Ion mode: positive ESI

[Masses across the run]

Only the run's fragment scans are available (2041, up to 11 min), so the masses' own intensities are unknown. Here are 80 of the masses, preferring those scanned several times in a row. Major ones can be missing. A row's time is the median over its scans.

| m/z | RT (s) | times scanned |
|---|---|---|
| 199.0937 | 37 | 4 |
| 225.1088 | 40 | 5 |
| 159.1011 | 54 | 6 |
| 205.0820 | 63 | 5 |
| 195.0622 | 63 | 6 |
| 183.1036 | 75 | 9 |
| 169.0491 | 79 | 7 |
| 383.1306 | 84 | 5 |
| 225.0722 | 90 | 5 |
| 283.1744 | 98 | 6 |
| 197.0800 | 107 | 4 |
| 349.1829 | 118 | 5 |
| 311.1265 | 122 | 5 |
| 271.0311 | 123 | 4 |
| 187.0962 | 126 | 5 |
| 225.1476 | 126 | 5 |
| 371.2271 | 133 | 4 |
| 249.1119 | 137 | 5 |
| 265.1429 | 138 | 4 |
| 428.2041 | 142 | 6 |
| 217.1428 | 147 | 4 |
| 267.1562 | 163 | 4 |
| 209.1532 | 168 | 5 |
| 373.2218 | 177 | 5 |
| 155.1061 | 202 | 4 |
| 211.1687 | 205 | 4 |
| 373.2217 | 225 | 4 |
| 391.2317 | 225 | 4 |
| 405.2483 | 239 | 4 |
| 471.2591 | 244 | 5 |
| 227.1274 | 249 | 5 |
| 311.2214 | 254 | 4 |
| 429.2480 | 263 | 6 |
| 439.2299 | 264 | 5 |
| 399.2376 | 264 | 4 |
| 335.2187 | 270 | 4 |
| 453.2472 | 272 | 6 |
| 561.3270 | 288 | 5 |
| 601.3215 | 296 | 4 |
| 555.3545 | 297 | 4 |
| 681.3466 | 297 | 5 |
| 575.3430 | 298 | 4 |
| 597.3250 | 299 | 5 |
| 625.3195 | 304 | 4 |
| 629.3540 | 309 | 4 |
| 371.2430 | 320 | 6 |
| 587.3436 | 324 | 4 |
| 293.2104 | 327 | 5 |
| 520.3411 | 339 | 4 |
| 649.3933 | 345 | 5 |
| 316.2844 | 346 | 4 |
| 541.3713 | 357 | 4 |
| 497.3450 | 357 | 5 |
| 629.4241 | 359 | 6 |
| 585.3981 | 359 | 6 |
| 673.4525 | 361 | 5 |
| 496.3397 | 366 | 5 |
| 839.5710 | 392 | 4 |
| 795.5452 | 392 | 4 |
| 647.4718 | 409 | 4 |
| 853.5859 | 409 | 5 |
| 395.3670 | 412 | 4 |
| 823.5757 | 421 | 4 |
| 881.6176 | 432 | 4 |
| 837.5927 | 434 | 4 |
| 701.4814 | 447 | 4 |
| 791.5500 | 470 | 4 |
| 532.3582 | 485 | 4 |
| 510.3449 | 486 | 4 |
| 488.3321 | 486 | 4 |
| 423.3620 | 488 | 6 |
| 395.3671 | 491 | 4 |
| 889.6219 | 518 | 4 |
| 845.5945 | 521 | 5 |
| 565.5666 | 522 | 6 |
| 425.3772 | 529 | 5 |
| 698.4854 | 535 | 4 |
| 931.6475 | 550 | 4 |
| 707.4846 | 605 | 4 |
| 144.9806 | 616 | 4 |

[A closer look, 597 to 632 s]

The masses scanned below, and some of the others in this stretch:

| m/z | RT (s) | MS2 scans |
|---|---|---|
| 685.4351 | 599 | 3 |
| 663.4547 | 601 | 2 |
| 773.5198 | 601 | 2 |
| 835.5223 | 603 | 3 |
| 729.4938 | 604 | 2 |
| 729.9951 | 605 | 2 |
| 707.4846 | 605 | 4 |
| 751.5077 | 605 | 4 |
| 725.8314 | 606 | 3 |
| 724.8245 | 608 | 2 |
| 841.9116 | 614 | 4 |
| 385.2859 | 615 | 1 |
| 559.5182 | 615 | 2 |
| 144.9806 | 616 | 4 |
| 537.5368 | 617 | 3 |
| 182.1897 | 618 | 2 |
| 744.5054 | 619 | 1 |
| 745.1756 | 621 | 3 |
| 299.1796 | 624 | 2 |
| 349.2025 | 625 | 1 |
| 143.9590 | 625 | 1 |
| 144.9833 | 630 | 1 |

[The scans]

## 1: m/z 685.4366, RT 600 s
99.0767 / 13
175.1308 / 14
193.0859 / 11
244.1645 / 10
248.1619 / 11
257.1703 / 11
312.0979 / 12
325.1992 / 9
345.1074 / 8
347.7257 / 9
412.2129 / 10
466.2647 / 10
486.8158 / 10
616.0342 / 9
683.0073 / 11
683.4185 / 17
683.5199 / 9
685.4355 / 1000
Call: Ion formula C42H63NaO4P+; adduct and structure open. This ion alone may not settle the call.

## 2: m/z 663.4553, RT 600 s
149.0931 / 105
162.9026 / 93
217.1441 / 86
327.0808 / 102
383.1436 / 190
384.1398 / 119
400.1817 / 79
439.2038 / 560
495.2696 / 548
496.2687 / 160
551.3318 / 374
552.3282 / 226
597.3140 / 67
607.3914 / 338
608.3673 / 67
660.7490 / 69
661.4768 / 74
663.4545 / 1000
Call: Precursor loses C4H8 to 607.3914. Ion formula C42H64O4P+; adduct and structure open.

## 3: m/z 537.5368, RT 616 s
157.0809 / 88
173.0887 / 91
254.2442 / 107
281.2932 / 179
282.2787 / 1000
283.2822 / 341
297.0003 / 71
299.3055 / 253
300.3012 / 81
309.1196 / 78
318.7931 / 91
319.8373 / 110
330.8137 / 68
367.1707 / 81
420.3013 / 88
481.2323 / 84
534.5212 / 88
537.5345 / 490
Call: Ion C34H69N2O2+, likely [M+H]+ of C34H68N2O2; structure open. This scan alone may not settle the call.
Possible structures for C34H68N2O2 [M+H]+ (probability): N-[2-(hexadecanoylamino)ethyl]hexadecanamide, CCCCCCCCCCCCCCCC(=O)NCCNC(=O)CCCCCCCCCCCCCCC (31%); 2-hexyl-N-[2-(2-hexyldecanoylamino)ethyl]decanamide, CCCCCCCCC(CCCCCC)C(=O)NCCNC(=O)C(CCCCCC)CCCCCCCC (4%); something else (65%)

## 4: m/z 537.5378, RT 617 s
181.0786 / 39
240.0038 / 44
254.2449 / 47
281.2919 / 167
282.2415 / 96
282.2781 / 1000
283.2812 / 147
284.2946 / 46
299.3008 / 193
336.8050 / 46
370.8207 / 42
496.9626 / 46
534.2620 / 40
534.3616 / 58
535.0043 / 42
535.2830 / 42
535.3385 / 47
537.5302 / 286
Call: Fragments: 282.2781 C18H36NO+, 282.2415 C17H32NO2+. [M+H]+ of C34H68N2O2; a weak lead is N-[2-(hexadecanoylamino)ethyl]hexadecanamide, CCCCCCCCCCCCCCCC(=O)NCCNC(=O)CCCCCCCCCCCCCCC or something close to it. Likely class: Fatty Acyls.

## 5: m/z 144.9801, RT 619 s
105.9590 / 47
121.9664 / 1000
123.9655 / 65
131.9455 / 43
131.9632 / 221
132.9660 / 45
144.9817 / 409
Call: Reads as inorganic or metal-containing ion.

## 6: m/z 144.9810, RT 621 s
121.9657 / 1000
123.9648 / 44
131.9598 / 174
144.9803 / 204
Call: Reads as inorganic or metal-containing ion.

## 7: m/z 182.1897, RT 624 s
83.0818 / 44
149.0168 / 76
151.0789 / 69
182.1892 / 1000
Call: Best ion formula, uncertain: C12H24N+.

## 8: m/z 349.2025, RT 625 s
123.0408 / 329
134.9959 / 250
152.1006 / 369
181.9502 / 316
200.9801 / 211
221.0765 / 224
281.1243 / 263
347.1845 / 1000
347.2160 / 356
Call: Best ion formula, uncertain: C21H25N4O+.

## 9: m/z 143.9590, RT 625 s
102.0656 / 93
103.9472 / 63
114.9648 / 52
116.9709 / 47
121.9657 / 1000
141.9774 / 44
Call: Reads as inorganic or metal-containing ion. This scan alone may not settle the call.

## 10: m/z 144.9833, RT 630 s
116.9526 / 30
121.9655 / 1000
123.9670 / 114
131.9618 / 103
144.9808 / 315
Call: Reads as inorganic or metal-containing ion.

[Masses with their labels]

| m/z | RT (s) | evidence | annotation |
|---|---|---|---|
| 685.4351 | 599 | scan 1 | probably C42H63NaO4P+ |
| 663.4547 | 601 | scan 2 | probably C42H64O4P+ |
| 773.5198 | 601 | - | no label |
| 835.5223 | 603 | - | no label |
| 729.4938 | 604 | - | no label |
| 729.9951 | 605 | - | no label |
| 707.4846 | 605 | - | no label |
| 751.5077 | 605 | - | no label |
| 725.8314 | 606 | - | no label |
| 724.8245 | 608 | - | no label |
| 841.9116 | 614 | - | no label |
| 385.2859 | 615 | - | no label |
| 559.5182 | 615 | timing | probably [M+Na]+ of the molecule that gives 537.5368 (tentatively N-[2-(hexadecanoylamino)ethyl]hexadecanamide or an isomer), usually a lab contaminant |
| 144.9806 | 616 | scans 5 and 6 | probably an inorganic or metal-containing ion |
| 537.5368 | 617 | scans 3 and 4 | tentatively N-[2-(hexadecanoylamino)ethyl]hexadecanamide or an isomer, C34H68N2O2 [M+H]+, usually a lab contaminant |
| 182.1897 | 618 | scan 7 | tentatively C12H24N+ |
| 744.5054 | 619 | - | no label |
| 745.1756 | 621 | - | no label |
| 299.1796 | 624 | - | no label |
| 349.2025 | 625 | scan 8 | tentatively C21H25N4O+ |
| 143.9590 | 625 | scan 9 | probably an inorganic or metal-containing ion |
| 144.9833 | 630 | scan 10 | probably an inorganic or metal-containing ion |

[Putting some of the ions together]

- At 617 s, 2 masses probably come from one molecule, tentatively N-[2-(hexadecanoylamino)ethyl]hexadecanamide or an isomer (C34H68N2O2), usually a lab contaminant: 537.5368 [M+H]+ and 559.5182 [M+Na]+.